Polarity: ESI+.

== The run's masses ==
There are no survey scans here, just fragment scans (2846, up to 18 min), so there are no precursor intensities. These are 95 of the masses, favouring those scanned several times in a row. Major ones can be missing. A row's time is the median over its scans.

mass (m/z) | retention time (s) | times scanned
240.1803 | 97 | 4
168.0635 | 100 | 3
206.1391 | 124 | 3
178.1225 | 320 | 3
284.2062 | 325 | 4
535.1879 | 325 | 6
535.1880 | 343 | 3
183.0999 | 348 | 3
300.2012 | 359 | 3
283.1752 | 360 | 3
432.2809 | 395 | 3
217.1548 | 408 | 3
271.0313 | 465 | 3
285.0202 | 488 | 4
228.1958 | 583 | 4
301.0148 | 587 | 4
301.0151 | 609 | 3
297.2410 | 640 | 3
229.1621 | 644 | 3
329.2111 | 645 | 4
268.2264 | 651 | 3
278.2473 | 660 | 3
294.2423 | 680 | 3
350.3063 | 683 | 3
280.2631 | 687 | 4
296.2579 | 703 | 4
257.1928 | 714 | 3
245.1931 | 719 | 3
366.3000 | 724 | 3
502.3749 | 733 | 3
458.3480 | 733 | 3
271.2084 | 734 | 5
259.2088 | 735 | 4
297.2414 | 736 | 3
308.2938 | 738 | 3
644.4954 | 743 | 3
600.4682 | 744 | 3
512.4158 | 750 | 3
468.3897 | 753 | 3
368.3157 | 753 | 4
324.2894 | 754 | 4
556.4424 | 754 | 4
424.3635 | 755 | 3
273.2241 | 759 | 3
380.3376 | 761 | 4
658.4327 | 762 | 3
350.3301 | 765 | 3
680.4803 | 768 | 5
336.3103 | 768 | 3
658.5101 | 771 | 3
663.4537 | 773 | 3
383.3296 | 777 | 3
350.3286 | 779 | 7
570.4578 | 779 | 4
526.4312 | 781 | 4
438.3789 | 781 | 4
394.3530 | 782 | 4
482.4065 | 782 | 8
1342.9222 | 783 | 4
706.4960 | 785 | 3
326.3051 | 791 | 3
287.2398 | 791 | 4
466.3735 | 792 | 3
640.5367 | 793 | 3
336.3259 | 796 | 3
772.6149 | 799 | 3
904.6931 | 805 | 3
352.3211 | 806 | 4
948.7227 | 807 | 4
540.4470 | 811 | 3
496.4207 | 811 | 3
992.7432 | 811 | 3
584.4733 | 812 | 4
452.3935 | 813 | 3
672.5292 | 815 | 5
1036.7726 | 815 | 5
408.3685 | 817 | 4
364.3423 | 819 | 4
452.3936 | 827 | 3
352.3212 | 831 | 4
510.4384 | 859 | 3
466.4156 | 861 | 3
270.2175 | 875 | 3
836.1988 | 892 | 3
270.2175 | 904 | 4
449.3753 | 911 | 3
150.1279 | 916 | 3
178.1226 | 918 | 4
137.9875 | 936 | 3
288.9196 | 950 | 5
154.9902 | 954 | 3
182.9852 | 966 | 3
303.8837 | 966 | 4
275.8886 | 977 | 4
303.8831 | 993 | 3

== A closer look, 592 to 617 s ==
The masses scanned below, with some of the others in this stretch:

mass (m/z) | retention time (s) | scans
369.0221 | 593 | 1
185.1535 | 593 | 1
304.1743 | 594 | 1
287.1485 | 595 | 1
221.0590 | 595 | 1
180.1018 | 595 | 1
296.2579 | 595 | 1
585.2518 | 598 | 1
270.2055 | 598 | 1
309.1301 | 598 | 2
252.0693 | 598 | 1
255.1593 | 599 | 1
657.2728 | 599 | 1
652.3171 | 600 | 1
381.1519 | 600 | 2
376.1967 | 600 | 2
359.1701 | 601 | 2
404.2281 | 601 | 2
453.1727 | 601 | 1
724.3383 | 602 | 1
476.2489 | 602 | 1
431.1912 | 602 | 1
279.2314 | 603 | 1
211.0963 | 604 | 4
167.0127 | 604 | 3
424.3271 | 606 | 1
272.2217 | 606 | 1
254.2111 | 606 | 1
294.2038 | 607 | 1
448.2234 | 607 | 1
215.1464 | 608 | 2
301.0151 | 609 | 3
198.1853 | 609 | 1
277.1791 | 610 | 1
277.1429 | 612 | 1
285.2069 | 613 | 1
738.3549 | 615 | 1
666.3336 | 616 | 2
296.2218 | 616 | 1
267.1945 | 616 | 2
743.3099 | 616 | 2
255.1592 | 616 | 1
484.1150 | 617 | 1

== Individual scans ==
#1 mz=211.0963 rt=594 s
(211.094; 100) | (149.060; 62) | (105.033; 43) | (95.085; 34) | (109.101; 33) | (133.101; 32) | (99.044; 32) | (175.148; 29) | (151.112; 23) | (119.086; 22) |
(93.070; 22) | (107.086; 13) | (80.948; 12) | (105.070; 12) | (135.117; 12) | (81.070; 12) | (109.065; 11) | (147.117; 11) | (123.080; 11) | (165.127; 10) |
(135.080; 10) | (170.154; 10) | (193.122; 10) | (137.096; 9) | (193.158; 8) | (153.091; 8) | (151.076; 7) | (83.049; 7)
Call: Mass differences fit C2H4O2 to 151.076, C2H2O3 to 137.096. Formula candidates: C11H15O4+ 0.53. Under C11H15O4+: assigned ions: 153.091 C9H13O2+, 151.076 C9H11O2+, 149.060 C9H9O2+, 137.096 C9H13O+, 135.080 C9H11O+, 133.101 C10H13+, 123.080 C8H11O+, 119.086 C9H11+, 109.101 C8H13+, 109.065 C7H9O+, 107.086 C8H11+, 105.070 C8H9+, 105.033 C7H5O+, 99.044 C5H7O2+, 95.085 C7H11+, 93.070 C7H9+, 83.049 C5H7O+, 81.070 C6H9+. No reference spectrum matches. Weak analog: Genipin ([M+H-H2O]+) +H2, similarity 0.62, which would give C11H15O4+.

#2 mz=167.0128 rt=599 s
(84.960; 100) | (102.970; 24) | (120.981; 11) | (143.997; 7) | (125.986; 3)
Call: Likely inorganic or metal-containing ion.

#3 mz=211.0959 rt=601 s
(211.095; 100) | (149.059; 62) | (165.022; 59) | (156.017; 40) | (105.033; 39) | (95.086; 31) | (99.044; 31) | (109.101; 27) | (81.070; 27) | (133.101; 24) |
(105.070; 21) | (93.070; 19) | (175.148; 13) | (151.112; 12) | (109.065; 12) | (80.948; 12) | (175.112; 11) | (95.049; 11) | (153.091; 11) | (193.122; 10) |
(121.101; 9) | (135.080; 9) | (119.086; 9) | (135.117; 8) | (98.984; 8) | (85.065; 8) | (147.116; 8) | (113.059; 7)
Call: Likely formula C11H14O4 ([M+H]+, ion C11H15O4+).
Ranked candidates for C11H14O4 [M+H]+:
  0.39 2-(2-Hydroxyethoxy)ethyl benzoate, O=C(OCCOCCO)c1ccccc1
  0.61 something else
Annotated peaks:
  81.070 = C6H9+ (C5H6O4 lost)
  85.065 = C5H9O+ (C6H6O3 lost)
  93.070 = C7H9+ (C4H6O4 lost)
  95.049 = C6H7O+ (C5H8O3 lost)
  95.086 = C7H11+ (C4H4O4 lost)
  99.044 = C5H7O2+ (C6H8O2 lost)
  105.033 = C7H5O+ (C4H10O3 lost)
  105.070 = C8H9+ (C3H6O4 lost)
  109.065 = C7H9O+ (C4H6O3 lost)
  109.101 = C8H13+ (C3H2O4 lost)
  113.059 = C6H9O2+ (C5H6O2 lost)
  119.086 = C9H11+ (C2H4O4 lost)
  121.101 = C9H13+ (C2H2O4 lost)
  133.101 = C10H13+ (CH2O4 lost)
  135.080 = C9H11O+ (C2H4O3 lost)
  149.059 = C9H9O2+ (C2H6O2 lost)
  153.091 = C9H13O2+ (C2H2O2 lost)
  211.095 = C11H15O4+ precursor

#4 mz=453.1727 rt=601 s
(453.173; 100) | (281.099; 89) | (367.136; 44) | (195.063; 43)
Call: [M+Na]+ of C20H30O10; best candidate, uncertain: CC1CC(=O)OC(C)CC(=O)OC(C)CC(=O)OC(C)CC(=O)OC(C)CC(=O)O1.
Ranked candidates for C20H30O10 [M+Na]+:
  0.51 CC1CC(=O)OC(C)CC(=O)OC(C)CC(=O)OC(C)CC(=O)OC(C)CC(=O)O1
  0.04 CCC1OC(=O)C(CC)OC(=O)C(CC)OC(=O)C(CC)OC(=O)C(CC)OC1=O
  0.45 something else
Annotated peaks:
  195.063 = C8H12NaO4+
  281.099 = C12H18NaO6+ (C8H12O4 lost)
  367.136 = C16H24NaO8+ (C4H6O2 lost)
  453.173 = C20H30NaO10+ precursor

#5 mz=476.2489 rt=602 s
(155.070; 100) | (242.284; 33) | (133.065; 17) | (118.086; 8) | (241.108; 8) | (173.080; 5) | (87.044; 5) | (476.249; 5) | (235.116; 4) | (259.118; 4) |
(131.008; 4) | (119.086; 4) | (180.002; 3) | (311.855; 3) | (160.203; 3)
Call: Fragments with one fitting formula: 155.070 C8H11O3+, 118.086 C5H12NO2+. No confident formula. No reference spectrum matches.

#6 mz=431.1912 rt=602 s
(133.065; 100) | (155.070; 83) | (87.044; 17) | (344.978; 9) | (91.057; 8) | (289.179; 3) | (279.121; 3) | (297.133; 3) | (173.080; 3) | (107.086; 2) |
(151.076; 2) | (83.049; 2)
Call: Comes out with scan 4, and together they fit one molecule, C20H30O10, as [M+Na]+ there and [M+H]+ here. That would make the ion C20H31O10+.
Annotated peaks:
  87.044 = C4H7O2+
  133.065 = C9H9O+
  155.070 = C8H11O3+

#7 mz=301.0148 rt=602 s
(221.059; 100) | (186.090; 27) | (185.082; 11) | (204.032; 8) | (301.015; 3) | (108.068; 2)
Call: Mass differences fit SO3 to 221.059. Formula candidates: C10H10ClN4O3S+ 0.09. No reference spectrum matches.

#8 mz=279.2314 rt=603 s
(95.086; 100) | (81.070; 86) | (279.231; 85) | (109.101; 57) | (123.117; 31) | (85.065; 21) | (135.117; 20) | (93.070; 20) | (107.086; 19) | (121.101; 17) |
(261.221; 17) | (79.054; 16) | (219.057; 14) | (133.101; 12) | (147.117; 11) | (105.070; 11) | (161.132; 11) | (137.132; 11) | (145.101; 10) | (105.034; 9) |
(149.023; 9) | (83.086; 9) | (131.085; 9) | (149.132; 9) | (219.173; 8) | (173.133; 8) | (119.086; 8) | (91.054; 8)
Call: [M+H]+ of C18H30O2. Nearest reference: FA 18:3; the fit is partial.
Annotated peaks:
  79.054 = C6H7+
  81.070 = C6H9+ (C12H22O2 lost)
  83.086 = C6H11+ (C12H20O2 lost)
  91.054 = C7H7+ (C11H24O2 lost)
  93.070 = C7H9+ (C11H22O2 lost)
  95.086 = C7H11+ (C11H20O2 lost)
  105.070 = C8H9+ (C10H22O2 lost)
  107.086 = C8H11+ (C10H20O2 lost)
  109.101 = C8H13+ (C10H18O2 lost)
  119.086 = C9H11+ (C9H20O2 lost)
  121.101 = C9H13+ (C9H18O2 lost)
  123.117 = C9H15+ (C9H16O2 lost)
  131.085 = C10H11+
  133.101 = C10H13+ (C8H18O2 lost)
  135.117 = C10H15+ (C8H16O2 lost)
  137.132 = C10H17+ (C8H14O2 lost)
  145.101 = C11H13+
  147.117 = C11H15+ (C7H16O2 lost)
  149.132 = C11H17+ (C7H14O2 lost)
  161.132 = C12H17+ (C6H14O2 lost)
  261.221 = C18H29O+ (H2O lost)
  279.231 = C18H31O2+ precursor

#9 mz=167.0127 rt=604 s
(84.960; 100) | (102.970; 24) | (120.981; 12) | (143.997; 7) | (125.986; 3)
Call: Likely inorganic or metal-containing ion.

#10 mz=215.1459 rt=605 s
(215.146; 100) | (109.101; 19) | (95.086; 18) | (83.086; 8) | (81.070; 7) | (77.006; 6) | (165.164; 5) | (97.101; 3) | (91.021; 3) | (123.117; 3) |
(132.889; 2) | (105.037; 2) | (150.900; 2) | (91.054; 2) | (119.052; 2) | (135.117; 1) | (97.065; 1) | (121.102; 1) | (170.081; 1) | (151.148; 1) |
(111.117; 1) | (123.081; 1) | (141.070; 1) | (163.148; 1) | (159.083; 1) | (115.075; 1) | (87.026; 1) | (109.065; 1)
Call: Likely formula C12H22OS ([M+H]+, ion C12H23OS+).
Annotated peaks:
  77.006 = C2H5OS+ (C10H18 lost)
  81.070 = C6H9+ (C6H14OS lost)
  83.086 = C6H11+ (C6H12OS lost)
  91.021 = C3H7OS+ (C9H16 lost)
  91.054 = C7H7+
  95.086 = C7H11+ (C5H12OS lost)
  97.065 = C6H9O+ (C6H14S lost)
  97.101 = C7H13+ (C5H10OS lost)
  105.037 = C4H9OS+ (C8H14 lost)
  109.101 = C8H13+ (C4H10OS lost)
  119.052 = C5H11OS+ (C7H12 lost)
  121.102 = C9H13+
  123.117 = C9H15+ (C3H8OS lost)
  135.117 = C10H15+
  165.164 = C12H21+ (H2OS lost)
  215.146 = C12H23OS+ precursor

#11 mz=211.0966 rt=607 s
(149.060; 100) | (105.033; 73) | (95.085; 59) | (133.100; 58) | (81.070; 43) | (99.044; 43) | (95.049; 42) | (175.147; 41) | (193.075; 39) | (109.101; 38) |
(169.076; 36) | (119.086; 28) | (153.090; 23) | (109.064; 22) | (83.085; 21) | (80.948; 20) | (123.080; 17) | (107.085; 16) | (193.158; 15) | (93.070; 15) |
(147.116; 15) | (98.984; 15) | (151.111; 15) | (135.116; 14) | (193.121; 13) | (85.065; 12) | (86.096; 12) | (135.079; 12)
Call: Fragments with one fitting formula: 135.116 C10H15+, 119.086 C9H11+, 109.101 C8H13+, 107.085 C8H11+, 95.085 C7H11+, 93.070 C7H9+, 83.085 C6H11+, 81.070 C6H9+. No confident formula. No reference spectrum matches.

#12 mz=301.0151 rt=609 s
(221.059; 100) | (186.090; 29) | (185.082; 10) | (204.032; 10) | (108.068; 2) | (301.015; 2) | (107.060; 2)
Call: Mass differences fit SO3 to 221.059. Formula candidates: C10H10ClN4O3S+ 0.26. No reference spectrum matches.

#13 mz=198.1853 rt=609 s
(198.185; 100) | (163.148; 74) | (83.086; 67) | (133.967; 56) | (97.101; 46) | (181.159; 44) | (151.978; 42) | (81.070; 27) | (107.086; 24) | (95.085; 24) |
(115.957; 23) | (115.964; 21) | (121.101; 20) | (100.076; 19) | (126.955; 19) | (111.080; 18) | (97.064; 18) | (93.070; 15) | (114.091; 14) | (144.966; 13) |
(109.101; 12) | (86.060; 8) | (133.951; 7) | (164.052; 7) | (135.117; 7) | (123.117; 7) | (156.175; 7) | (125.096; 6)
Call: Composition C12H24NO+; not identified further.
Annotated peaks:
  81.070 = C6H9+ (C6H15NO lost)
  83.086 = C6H11+ (C6H13NO lost)
  86.060 = C4H8NO+ (C8H16 lost)
  93.070 = C7H9+
  95.085 = C7H11+ (C5H13NO lost)
  97.064 = C6H9O+ (C6H15N lost)
  97.101 = C7H13+ (C5H11NO lost)
  100.076 = C5H10NO+ (C7H14 lost)
  107.086 = C8H11+
  109.101 = C8H13+ (C4H11NO lost)
  111.080 = C7H11O+ (C5H13N lost)
  114.091 = C6H12NO+ (C6H12 lost)
  121.101 = C9H13+
  123.117 = C9H15+ (C3H9NO lost)
  125.096 = C8H13O+ (C4H11N lost)
  135.117 = C10H15+
  156.175 = C10H22N+ (C2H2O lost)
  163.148 = C12H19+ (H2O + NH3 lost)
  181.159 = C12H21O+ (NH3 lost)
  198.185 = C12H24NO+ precursor

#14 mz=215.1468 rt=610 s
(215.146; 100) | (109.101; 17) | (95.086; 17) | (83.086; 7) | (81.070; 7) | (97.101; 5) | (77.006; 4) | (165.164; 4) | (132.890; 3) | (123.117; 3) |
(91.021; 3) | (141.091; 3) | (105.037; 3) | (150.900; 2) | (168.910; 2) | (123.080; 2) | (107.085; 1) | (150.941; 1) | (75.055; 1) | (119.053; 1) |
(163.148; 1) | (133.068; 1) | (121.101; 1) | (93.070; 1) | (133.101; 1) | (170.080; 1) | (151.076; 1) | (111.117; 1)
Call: Likely formula C12H22OS ([M+H]+, ion C12H23OS+).
Annotated peaks:
  77.006 = C2H5OS+ (C10H18 lost)
  81.070 = C6H9+ (C6H14OS lost)
  83.086 = C6H11+ (C6H12OS lost)
  91.021 = C3H7OS+ (C9H16 lost)
  95.086 = C7H11+ (C5H12OS lost)
  97.101 = C7H13+ (C5H10OS lost)
  105.037 = C4H9OS+ (C8H14 lost)
  107.085 = C8H11+
  109.101 = C8H13+ (C4H10OS lost)
  119.053 = C5H11OS+ (C7H12 lost)
  123.080 = C8H11O+
  123.117 = C9H15+ (C3H8OS lost)
  133.068 = C6H13OS+ (C6H10 lost)
  163.148 = C12H19+
  165.164 = C12H21+ (H2OS lost)
  215.146 = C12H23OS+ precursor

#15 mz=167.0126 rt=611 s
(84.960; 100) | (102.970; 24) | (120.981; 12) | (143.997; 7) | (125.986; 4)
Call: Likely inorganic or metal-containing ion.

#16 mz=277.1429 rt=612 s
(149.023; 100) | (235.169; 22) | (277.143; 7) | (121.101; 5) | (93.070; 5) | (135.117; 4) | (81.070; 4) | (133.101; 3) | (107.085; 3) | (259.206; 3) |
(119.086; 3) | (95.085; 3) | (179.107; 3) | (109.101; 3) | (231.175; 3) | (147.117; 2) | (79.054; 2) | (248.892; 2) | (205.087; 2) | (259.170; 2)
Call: Composition C16H21O4+; not identified further. Class: Benzene and substituted derivatives.
Annotated peaks:
  93.070 = C7H9+ (C9H12O4 lost)
  121.101 = C9H13+ (C7H8O4 lost)
  135.117 = C10H15+ (C6H6O4 lost)
  149.023 = C8H5O3+ (C8H16O lost)
  277.143 = C16H21O4+ precursor

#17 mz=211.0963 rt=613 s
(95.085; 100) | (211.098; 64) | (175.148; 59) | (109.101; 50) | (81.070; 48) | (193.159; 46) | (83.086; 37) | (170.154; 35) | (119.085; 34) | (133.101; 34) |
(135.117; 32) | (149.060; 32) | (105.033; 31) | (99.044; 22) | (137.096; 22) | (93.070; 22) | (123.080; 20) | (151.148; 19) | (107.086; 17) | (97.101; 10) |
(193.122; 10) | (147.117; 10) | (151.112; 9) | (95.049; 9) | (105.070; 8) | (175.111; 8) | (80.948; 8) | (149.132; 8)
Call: Likely formula C11H14O4 ([M+H]+, ion C11H15O4+).
Annotated peaks:
  81.070 = C6H9+ (C5H6O4 lost)
  83.086 = C6H11+ (C5H4O4 lost)
  93.070 = C7H9+ (C4H6O4 lost)
  95.049 = C6H7O+ (C5H8O3 lost)
  95.085 = C7H11+ (C4H4O4 lost)
  97.101 = C7H13+ (C4H2O4 lost)
  99.044 = C5H7O2+ (C6H8O2 lost)
  105.033 = C7H5O+ (C4H10O3 lost)
  105.070 = C8H9+ (C3H6O4 lost)
  107.086 = C8H11+ (C3H4O4 lost)
  109.101 = C8H13+ (C3H2O4 lost)
  119.085 = C9H11+ (C2H4O4 lost)
  123.080 = C8H11O+ (C3H4O3 lost)
  133.101 = C10H13+ (CH2O4 lost)
  137.096 = C9H13O+ (C2H2O3 lost)
  149.060 = C9H9O2+ (C2H6O2 lost)
  211.098 = C11H15O4+ precursor

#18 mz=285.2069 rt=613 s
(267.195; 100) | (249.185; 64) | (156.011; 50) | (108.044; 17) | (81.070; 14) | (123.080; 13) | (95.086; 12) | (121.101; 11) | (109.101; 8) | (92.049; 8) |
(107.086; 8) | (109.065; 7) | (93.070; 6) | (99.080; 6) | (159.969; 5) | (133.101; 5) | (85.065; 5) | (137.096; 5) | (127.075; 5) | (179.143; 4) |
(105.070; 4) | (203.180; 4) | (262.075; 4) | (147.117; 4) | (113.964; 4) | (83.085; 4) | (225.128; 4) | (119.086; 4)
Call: Composition C16H29O4+; not identified further.
Annotated peaks:
  81.070 = C6H9+
  85.065 = C5H9O+
  93.070 = C7H9+ (C9H20O4 lost)
  95.086 = C7H11+ (C9H18O4 lost)
  99.080 = C6H11O+ (C10H18O3 lost)
  105.070 = C8H9+
  107.086 = C8H11+ (C8H18O4 lost)
  109.065 = C7H9O+ (C9H20O3 lost)
  109.101 = C8H13+ (C8H16O4 lost)
  121.101 = C9H13+ (C7H16O4 lost)
  123.080 = C8H11O+ (C8H18O3 lost)
  127.075 = C7H11O2+ (C9H18O2 lost)
  133.101 = C10H13+
  137.096 = C9H13O+ (C7H16O3 lost)
  147.117 = C11H15+
  179.143 = C12H19O+ (C4H10O3 lost)
  203.180 = C15H23+
  249.185 = C16H25O2+ (2 H2O lost)
  267.195 = C16H27O3+ (H2O lost)

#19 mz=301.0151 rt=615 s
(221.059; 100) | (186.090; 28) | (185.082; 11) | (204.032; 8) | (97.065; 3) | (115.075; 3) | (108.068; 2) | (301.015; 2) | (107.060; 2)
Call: Mass differences fit SO3 to 221.059. Formula candidates: C10H10ClN4O3S+ 0.27. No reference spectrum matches.

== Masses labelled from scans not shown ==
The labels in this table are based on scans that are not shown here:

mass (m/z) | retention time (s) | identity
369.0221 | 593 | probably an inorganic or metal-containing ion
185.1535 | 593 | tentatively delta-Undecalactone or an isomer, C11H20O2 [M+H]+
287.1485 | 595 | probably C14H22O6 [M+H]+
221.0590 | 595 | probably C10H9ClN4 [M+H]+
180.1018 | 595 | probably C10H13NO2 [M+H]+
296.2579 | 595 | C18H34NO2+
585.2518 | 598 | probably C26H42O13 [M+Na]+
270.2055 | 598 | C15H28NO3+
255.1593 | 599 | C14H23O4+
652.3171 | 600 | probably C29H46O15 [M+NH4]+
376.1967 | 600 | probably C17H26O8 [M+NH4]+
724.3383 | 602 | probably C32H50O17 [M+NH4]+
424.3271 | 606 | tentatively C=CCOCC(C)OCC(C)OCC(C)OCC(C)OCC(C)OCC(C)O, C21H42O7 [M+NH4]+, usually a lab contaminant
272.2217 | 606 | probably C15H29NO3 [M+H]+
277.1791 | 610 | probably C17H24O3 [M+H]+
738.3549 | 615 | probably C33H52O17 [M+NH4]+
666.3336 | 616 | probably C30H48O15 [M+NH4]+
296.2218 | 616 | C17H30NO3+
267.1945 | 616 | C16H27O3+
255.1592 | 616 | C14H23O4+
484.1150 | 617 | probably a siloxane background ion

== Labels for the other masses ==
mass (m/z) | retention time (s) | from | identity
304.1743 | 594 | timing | probably [M+NH4]+ of the molecule that gives 287.1485 (C14H22O6)
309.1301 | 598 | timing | probably [M+Na]+ of the molecule that gives 287.1485 (C14H22O6)
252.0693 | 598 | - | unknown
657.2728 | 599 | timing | probably [M+Na]+ of the molecule that gives 652.3171 (C29H46O15)
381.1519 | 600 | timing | probably [M+Na]+ of the molecule that gives 376.1967 (C17H26O8)
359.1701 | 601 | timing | probably [M+H]+ of the molecule that gives 376.1967 (C17H26O8)
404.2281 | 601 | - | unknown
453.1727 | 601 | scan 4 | tentatively CC1CC(=O)OC(C)CC(=O)OC(C)CC(=O)OC(C)CC(=O)OC(C)CC(=O)O1, C20H30O10 [M+Na]+, usually a lab contaminant
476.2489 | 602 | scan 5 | unknown
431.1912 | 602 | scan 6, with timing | probably [M+H]+ of the molecule that gives 453.1727 (C20H30O10), usually a lab contaminant
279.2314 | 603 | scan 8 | tentatively FA 18:3 or an isomer, C18H30O2 [M+H]+
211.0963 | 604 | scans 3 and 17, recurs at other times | probably C11H14O4 [M+H]+ (perhaps background, or a peak's tail)
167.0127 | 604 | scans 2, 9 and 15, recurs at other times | probably an inorganic or metal-containing ion (perhaps background, or a peak's tail)
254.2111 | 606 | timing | probably [M+H-H2O]+ of the molecule that gives 272.2217 (C15H29NO3)
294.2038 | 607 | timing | probably [M+Na]+ of the molecule that gives 272.2217 (C15H29NO3)
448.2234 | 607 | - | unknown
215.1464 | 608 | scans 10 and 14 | probably C12H22OS [M+H]+
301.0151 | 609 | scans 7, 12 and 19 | unknown
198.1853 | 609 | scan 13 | C12H24NO+
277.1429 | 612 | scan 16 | C16H21O4+
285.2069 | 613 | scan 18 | C16H29O4+
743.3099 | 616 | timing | probably [M+Na]+ of the molecule that gives 738.3549 (C33H52O17)

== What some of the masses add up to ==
- At 595 s, 3 masses probably come from one molecule, C14H22O6: 287.1485 [M+H]+, 309.1301 [M+Na]+ and 304.1743 [M+NH4]+.
- At 600 s, 2 masses probably come from one molecule, C29H46O15: 652.3171 [M+NH4]+ and 657.2728 [M+Na]+.
- At 600 s, 3 masses probably come from one molecule, C17H26O8: 376.1967 [M+NH4]+, 359.1701 [M+H]+ and 381.1519 [M+Na]+.
- At 601 s, 2 masses probably come from one molecule, tentatively CC1CC(=O)OC(C)CC(=O)OC(C)CC(=O)OC(C)CC(=O)OC(C)CC(=O)O1 (C20H30O10), usually a lab contaminant: 453.1727 [M+Na]+ and 431.1912 [M+H]+.
- At 606 s, 3 masses probably come from one molecule, C15H29NO3: 272.2217 [M+H]+, 294.2038 [M+Na]+ and 254.2111 [M+H-H2O]+.
- At 615 s, 2 masses probably come from one molecule, C33H52O17: 738.3549 [M+NH4]+ and 743.3099 [M+Na]+.